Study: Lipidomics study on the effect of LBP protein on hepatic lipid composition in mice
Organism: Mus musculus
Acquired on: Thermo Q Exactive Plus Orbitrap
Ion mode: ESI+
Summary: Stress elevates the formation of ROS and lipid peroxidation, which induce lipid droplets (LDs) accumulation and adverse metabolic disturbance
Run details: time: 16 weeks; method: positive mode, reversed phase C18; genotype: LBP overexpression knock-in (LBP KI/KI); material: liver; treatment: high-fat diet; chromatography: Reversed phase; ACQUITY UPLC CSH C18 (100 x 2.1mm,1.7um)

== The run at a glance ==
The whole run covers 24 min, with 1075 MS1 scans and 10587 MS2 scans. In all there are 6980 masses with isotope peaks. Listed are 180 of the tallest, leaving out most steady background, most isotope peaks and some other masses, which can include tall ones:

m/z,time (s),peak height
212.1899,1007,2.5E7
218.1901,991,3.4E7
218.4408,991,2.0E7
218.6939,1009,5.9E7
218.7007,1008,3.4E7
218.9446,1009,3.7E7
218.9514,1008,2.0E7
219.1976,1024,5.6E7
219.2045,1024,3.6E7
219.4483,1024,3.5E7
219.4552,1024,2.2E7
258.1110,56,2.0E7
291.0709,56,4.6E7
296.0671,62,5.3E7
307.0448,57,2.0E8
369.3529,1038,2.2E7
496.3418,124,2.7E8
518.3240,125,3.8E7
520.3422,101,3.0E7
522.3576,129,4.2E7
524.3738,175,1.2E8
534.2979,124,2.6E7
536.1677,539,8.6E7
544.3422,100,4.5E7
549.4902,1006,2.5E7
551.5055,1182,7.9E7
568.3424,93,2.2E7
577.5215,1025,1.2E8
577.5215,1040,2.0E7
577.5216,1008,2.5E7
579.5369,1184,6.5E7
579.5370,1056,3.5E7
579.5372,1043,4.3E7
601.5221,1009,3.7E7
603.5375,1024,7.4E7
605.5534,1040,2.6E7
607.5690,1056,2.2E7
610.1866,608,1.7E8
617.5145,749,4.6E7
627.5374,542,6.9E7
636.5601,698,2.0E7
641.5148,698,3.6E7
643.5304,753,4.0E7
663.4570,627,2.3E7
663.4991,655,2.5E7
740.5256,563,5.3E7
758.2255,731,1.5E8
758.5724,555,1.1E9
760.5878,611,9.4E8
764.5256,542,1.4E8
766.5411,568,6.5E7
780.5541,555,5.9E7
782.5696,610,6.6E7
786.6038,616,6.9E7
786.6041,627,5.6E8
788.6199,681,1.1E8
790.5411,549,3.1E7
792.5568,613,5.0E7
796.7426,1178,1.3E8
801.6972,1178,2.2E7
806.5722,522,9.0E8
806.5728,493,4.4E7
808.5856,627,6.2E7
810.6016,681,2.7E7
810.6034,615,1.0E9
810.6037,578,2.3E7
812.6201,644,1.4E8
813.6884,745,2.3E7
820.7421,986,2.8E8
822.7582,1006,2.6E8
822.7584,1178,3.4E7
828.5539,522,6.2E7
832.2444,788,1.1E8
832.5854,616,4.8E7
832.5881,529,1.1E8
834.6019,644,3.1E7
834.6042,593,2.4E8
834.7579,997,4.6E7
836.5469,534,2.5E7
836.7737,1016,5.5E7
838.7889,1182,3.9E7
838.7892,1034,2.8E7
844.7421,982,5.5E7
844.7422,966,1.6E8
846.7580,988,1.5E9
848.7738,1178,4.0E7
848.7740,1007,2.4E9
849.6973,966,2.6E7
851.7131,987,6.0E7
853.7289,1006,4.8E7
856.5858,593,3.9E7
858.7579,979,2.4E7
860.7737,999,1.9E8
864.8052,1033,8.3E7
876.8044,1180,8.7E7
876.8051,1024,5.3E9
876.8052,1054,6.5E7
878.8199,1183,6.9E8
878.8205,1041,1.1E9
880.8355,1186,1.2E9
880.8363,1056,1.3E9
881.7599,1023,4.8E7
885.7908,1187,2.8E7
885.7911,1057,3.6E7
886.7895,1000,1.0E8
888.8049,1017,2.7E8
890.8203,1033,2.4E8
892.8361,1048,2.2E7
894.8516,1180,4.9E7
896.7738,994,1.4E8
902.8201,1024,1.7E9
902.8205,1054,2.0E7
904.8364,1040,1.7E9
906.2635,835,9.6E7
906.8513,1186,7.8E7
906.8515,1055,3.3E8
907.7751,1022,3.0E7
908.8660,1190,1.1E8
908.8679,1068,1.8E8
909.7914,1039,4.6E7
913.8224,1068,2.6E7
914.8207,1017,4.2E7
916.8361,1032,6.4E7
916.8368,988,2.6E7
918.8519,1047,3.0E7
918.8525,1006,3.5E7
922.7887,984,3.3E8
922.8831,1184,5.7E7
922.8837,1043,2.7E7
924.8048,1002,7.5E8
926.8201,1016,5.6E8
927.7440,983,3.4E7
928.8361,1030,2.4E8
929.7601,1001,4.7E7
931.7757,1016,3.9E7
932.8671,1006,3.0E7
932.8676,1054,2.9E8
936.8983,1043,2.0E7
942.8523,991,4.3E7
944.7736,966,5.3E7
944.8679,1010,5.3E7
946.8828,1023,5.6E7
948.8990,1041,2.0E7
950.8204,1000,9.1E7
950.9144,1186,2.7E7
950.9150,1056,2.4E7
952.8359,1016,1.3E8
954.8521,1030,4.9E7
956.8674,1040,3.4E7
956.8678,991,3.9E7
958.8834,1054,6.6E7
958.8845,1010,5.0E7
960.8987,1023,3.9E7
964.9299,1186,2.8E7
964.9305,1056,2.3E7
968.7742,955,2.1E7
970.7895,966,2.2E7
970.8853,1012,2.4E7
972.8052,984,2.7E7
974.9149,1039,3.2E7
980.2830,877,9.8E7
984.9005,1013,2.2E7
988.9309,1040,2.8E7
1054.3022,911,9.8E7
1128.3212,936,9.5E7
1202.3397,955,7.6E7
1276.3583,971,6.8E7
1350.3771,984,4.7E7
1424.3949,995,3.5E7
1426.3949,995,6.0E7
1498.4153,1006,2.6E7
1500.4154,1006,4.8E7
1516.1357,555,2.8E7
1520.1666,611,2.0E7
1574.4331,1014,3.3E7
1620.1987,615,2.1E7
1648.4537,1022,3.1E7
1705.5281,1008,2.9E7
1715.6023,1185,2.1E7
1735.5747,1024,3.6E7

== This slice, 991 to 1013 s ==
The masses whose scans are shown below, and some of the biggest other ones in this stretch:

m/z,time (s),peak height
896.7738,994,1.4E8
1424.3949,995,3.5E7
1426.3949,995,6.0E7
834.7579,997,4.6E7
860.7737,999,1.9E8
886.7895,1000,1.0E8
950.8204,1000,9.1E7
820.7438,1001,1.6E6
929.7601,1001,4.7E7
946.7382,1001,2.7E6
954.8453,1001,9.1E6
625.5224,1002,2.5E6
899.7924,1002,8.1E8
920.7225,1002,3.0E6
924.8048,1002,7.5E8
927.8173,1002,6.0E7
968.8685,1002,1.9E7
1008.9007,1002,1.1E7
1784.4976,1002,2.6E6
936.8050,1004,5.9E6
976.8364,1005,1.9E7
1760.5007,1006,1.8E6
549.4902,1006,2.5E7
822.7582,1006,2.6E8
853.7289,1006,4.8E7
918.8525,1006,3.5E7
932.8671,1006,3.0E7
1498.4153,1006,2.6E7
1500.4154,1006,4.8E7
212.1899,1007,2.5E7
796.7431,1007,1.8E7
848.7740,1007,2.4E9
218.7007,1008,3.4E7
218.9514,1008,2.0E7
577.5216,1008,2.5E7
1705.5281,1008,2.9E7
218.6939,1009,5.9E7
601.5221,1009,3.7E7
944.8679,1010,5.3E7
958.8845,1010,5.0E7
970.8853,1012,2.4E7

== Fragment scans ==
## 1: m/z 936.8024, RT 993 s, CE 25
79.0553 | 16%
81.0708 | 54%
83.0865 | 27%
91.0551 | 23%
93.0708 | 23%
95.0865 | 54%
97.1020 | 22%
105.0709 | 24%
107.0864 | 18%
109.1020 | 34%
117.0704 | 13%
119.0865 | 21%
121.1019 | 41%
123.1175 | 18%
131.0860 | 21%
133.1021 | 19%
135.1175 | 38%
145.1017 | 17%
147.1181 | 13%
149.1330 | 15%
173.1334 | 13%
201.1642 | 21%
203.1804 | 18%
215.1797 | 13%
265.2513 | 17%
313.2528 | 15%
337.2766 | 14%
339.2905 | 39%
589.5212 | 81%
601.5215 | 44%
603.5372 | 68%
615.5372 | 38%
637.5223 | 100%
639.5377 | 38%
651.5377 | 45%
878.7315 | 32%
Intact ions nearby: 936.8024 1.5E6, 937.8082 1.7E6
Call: Ion formula C60H106NO6+; adduct and structure open. Class: Glycerolipids.
Annotated peaks: 79.0553 = C6H7+; 81.0708 = C6H9+; 83.0865 = C6H11+; 91.0551 = C7H7+; 93.0708 = C7H9+; 95.0865 = C7H11+; 97.1020 = C7H13+; 105.0709 = C8H9+; 107.0864 = C8H11+; 109.1020 = C8H13+; 117.0704 = C9H9+; 119.0865 = C9H11+; 121.1019 = C9H13+; 123.1175 = C9H15+; 131.0860 = C10H11+; 133.1021 = C10H13+; 135.1175 = C10H15+; 145.1017 = C11H13+; 147.1181 = C11H15+; 149.1330 = C11H17+; 173.1334 = C13H17+; 203.1804 = C15H23+; 337.2766 = C21H37O3+; 601.5215 = C39H69O4+; 603.5372 = C39H71O4+; 615.5372 = C40H71O4+; 637.5223 = C42H69O4+; 639.5377 = C42H71O4+; 651.5377 = C43H71O4+; 878.7315 = C56H96NO6+ (C4H10 lost)

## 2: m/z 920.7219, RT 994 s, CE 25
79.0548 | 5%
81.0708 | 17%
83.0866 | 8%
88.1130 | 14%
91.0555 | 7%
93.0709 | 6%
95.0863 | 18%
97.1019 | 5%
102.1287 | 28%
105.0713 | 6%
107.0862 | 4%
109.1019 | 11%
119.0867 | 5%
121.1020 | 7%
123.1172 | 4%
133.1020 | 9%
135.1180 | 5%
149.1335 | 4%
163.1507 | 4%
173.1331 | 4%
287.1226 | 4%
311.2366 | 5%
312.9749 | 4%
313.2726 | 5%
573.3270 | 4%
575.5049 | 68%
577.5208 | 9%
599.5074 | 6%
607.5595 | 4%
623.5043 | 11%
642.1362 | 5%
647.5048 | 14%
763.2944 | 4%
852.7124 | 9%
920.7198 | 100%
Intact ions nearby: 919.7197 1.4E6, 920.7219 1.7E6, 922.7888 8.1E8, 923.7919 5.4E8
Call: By mass alone: 149.1335 C11H17+, 135.1180 C10H15+, 133.1020 C10H13+, 123.1172 C9H15+, 121.1020 C9H13+, 119.0867 C9H11+, 109.1019 C8H13+, 107.0862 C8H11+, 105.0713 C8H9+, 102.1287 C6H16N+, 97.1019 C7H13+, 95.0863 C7H11+, 93.0709 C7H9+, 91.0555 C7H7+, 88.1130 C5H14N+, 83.0866 C6H11+, 81.0708 C6H9+, 79.0548 C6H7+.

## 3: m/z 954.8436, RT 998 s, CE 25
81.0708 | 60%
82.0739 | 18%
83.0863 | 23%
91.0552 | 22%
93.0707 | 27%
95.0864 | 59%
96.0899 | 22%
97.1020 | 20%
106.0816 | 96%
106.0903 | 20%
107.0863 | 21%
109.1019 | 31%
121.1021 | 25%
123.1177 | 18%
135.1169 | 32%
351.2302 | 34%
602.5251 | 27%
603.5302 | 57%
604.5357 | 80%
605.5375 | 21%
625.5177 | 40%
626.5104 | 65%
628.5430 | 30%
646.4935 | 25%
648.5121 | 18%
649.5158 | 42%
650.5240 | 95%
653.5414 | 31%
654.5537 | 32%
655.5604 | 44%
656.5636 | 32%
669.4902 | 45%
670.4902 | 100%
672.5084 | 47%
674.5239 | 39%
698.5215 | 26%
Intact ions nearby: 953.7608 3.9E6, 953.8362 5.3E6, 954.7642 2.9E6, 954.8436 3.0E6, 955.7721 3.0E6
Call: By mass alone: 123.1177 C9H15+, 121.1021 C9H13+, 109.1019 C8H13+, 97.1020 C7H13+, 95.0864 C7H11+, 93.0707 C7H9+, 91.0552 C7H7+, 83.0863 C6H11+, 81.0708 C6H9+. Possible markers: 91.0552 (benzyl or tropylium).

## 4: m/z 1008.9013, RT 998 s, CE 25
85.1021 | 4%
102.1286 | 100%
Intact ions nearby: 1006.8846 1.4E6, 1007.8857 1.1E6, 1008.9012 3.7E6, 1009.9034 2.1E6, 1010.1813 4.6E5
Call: Ion formula C65H118NO6+; adduct and structure open. Class: Glycerolipids.
Annotated peaks: 85.1021 = C6H13+

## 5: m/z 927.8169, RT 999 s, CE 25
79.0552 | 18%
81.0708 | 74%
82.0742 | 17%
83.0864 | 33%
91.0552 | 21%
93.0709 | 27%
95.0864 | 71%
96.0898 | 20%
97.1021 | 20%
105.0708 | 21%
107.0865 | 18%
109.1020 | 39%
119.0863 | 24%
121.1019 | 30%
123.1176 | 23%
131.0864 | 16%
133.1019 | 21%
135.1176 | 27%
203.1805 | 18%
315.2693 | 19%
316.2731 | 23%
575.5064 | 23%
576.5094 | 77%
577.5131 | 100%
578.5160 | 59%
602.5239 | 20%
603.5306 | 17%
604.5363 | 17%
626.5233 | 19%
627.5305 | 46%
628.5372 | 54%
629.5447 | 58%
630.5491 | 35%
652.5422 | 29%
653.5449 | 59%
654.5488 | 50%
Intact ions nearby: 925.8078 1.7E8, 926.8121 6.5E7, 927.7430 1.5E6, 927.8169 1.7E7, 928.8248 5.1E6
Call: Ion formula C58H107N2O6+; adduct and structure open. This ion alone may not settle the call.
Annotated peaks: 79.0552 = C6H7+; 81.0708 = C6H9+; 83.0864 = C6H11+; 91.0552 = C7H7+; 93.0709 = C7H9+; 95.0864 = C7H11+; 97.1021 = C7H13+; 105.0708 = C8H9+; 107.0865 = C8H11+; 109.1020 = C8H13+; 119.0863 = C9H11+; 121.1019 = C9H13+; 123.1176 = C9H15+; 131.0864 = C10H11+; 133.1019 = C10H13+; 135.1176 = C10H15+; 203.1805 = C15H23+; 577.5131 = C36H67NO4+•; 604.5363 = C38H70NO4+; 628.5372 = C40H70NO4+; 629.5447 = C40H71NO4+•; 630.5491 = C40H72NO4+; 652.5422 = C38H72N2O6+•; 653.5449 = C42H71NO4+•; 654.5488 = C42H72NO4+

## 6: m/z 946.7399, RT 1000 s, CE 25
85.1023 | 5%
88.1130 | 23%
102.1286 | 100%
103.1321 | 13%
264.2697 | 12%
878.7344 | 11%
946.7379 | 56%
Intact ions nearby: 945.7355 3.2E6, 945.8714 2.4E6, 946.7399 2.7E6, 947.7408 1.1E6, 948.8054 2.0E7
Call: By mass alone: 102.1286 C6H16N+, 88.1130 C5H14N+.

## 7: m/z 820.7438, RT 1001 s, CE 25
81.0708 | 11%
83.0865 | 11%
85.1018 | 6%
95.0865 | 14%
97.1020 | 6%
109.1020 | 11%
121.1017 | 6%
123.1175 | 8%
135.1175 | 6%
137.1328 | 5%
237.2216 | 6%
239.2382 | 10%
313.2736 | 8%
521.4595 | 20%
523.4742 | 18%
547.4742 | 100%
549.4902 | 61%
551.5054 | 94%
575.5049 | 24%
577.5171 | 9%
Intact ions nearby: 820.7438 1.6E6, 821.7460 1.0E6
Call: [M+NH4]+ of TG 48:2, C51H94O6 (rule-based lipid annotation).
Annotated peaks: 81.0708 = C6H9+; 83.0865 = C6H11+; 85.1018 = C6H13+; 95.0865 = C7H11+; 97.1020 = C7H13+; 109.1020 = C8H13+; 121.1017 = C9H13+; 123.1175 = C9H15+; 135.1175 = C10H15+; 137.1328 = C10H17+; 239.2382 = C16H31O+; 521.4595 = C33H61O4+; 523.4742 = C33H63O4+; 549.4902 = C35H65O4+

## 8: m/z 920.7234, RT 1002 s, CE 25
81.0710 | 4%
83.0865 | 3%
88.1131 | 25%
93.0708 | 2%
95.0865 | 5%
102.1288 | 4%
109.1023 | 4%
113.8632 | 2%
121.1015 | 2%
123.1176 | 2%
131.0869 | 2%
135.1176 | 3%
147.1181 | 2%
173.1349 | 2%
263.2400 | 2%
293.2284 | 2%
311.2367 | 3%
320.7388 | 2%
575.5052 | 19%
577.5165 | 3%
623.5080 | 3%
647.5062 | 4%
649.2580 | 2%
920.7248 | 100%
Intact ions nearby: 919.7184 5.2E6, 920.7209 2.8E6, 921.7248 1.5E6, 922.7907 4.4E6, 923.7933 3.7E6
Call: By mass alone: 147.1181 C11H15+, 135.1176 C10H15+, 131.0869 C10H11+, 123.1176 C9H15+, 121.1015 C9H13+, 109.1023 C8H13+, 102.1288 C6H16N+, 95.0865 C7H11+, 93.0708 C7H9+, 88.1131 C5H14N+, 83.0865 C6H11+, 81.0710 C6H9+.

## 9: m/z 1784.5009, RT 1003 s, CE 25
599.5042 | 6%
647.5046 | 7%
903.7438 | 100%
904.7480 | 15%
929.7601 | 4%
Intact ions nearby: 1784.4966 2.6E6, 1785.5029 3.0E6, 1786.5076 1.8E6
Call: Ion formula C114H200NaO12+; adduct and structure open. This ion alone may not settle the call. Some main peaks are unassigned, so the spectrum may be mixed.

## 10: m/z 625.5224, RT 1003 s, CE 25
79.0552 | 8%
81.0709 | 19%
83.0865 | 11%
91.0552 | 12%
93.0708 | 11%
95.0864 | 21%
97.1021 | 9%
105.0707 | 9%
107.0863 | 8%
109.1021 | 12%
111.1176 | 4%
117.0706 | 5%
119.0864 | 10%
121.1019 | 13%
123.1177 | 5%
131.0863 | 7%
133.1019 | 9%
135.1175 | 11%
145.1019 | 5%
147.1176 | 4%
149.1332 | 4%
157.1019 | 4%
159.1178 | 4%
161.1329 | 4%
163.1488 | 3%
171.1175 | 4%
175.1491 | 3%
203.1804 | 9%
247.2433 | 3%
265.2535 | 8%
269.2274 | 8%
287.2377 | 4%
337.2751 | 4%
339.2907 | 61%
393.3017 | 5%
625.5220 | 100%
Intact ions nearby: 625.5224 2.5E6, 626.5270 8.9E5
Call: Ion formula C41H69O4+; adduct and structure open.
Annotated peaks: 79.0552 = C6H7+; 81.0709 = C6H9+; 83.0865 = C6H11+; 91.0552 = C7H7+; 93.0708 = C7H9+; 95.0864 = C7H11+; 97.1021 = C7H13+; 105.0707 = C8H9+; 107.0863 = C8H11+; 109.1021 = C8H13+; 111.1176 = C8H15+; 117.0706 = C9H9+; 119.0864 = C9H11+; 121.1019 = C9H13+; 123.1177 = C9H15+; 131.0863 = C10H11+; 133.1019 = C10H13+; 135.1175 = C10H15+; 145.1019 = C11H13+; 147.1176 = C11H15+; 149.1332 = C11H17+; 157.1019 = C12H13+; 159.1178 = C12H15+; 161.1329 = C12H17+; 163.1488 = C12H19+; 171.1175 = C13H15+; 175.1491 = C13H19+; 203.1804 = C15H23+; 247.2433 = C18H31+; 337.2751 = C21H37O3+; 393.3017 = C24H41O4+; 625.5220 = C41H69O4+ (precursor)

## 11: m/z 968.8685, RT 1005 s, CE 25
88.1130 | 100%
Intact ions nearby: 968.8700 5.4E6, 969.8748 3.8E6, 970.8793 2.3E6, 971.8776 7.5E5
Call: Tentative composition C62H114NO6+.

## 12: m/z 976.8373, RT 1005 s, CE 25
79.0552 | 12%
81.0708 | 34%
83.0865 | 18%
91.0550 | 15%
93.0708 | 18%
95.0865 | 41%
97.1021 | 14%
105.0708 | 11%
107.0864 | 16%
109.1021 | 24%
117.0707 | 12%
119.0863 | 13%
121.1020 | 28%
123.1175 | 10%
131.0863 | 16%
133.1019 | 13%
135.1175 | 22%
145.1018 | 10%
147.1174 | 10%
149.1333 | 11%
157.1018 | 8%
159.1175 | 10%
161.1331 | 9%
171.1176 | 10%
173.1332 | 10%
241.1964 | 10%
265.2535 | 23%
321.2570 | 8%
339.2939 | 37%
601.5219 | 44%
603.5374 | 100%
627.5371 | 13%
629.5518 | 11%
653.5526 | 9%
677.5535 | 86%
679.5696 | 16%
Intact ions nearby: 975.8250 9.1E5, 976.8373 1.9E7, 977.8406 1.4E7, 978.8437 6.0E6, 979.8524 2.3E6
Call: Ion formula C63H110NO6+; adduct and structure open. Class: Glycerolipids.
Annotated peaks: 79.0552 = C6H7+; 81.0708 = C6H9+; 83.0865 = C6H11+; 91.0550 = C7H7+; 93.0708 = C7H9+; 95.0865 = C7H11+; 97.1021 = C7H13+; 105.0708 = C8H9+; 107.0864 = C8H11+; 109.1021 = C8H13+; 117.0707 = C9H9+; 119.0863 = C9H11+; 121.1020 = C9H13+; 123.1175 = C9H15+; 131.0863 = C10H11+; 133.1019 = C10H13+; 135.1175 = C10H15+; 145.1018 = C11H13+; 147.1174 = C11H15+; 149.1333 = C11H17+; 157.1018 = C12H13+; 159.1175 = C12H15+; 161.1331 = C12H17+; 171.1176 = C13H15+; 173.1332 = C13H17+; 241.1964 = C18H25+; 339.2939 = C24H37N+•; 601.5219 = C39H69O4+; 603.5374 = C39H71O4+; 677.5535 = C45H73O4+; 679.5696 = C45H75O4+

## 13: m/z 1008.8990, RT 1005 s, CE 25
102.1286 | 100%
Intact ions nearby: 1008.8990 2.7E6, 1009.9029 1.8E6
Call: Ion formula C65H118NO6+; adduct and structure open. Class: Glycerolipids.

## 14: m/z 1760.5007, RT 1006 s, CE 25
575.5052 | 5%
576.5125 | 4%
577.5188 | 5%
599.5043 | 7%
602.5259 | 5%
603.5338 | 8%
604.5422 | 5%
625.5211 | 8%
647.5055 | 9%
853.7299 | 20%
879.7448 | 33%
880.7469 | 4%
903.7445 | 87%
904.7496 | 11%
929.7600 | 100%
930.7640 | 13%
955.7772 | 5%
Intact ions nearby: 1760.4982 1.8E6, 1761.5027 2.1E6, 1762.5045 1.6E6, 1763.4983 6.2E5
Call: Tentative composition C112H200NaO12+. This ion alone may not settle the call. Some main peaks are unassigned, so the spectrum may be mixed.

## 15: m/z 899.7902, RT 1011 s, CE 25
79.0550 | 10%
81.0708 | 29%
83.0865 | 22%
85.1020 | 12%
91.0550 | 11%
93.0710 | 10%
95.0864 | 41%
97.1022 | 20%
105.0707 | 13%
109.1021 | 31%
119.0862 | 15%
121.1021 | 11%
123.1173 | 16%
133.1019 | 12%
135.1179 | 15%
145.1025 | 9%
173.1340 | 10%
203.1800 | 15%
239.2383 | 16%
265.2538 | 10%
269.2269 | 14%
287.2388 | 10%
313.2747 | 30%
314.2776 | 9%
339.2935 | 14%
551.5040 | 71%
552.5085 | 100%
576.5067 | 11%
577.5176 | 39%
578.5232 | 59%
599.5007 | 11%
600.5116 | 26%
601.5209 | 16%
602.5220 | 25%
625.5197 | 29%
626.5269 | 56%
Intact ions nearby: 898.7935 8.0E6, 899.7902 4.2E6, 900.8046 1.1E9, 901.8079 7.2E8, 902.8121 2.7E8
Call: Ion formula C57H104NO6+; adduct and structure open. What was isolated is the M+1 isotope of that ion.

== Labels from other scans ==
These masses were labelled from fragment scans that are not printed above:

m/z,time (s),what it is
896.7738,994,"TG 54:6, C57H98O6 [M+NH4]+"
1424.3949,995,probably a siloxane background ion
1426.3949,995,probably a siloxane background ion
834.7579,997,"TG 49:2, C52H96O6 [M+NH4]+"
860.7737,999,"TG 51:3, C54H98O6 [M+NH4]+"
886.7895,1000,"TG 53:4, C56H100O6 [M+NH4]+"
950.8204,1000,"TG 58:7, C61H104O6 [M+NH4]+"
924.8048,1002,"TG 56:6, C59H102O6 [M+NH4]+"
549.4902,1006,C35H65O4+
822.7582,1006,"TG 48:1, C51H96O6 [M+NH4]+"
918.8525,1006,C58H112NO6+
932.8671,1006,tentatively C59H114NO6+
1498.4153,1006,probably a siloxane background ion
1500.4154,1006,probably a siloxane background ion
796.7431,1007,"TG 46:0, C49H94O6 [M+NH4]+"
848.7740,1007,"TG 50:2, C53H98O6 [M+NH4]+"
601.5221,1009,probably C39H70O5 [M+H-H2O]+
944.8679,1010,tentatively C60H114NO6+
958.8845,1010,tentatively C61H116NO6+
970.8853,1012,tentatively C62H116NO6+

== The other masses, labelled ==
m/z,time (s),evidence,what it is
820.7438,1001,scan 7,"TG 48:2, C51H94O6 [M+NH4]+"
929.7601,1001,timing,probably [M+Na]+ of the molecule that gives 924.8048 (TG 56:6)
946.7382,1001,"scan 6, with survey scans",probably an isotope peak of 945.7343
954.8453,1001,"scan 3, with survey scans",probably an isotope peak of 952.8306
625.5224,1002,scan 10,C41H69O4+
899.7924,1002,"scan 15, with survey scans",probably an isotope peak of 898.7896
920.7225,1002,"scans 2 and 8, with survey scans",probably an isotope peak of 919.7191
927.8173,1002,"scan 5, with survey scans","probably an isotope peak of 924.8048, and not the ion that its scan alone suggests"
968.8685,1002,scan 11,tentatively C62H114NO6+
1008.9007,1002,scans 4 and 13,C65H118NO6+
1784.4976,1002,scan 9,probably C114H200NaO12+ (the spectrum may be mixed)
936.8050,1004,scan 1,C60H106NO6+
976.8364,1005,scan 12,C63H110NO6+
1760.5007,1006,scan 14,tentatively C112H200NaO12+ (the spectrum may be mixed)
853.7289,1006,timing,probably [M+Na]+ of the molecule that gives 848.7740 (TG 50:2)
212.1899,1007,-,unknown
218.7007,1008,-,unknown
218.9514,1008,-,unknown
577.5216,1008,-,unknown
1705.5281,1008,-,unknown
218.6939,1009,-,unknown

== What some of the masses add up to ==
- At 1002 s, 2 masses probably come from one molecule, TG 56:6 (C59H102O6): 924.8048 [M+NH4]+ and 929.7601 [M+Na]+.
- At 1007 s, 2 masses probably come from one molecule, TG 50:2 (C53H98O6): 848.7740 [M+NH4]+ and 853.7289 [M+Na]+.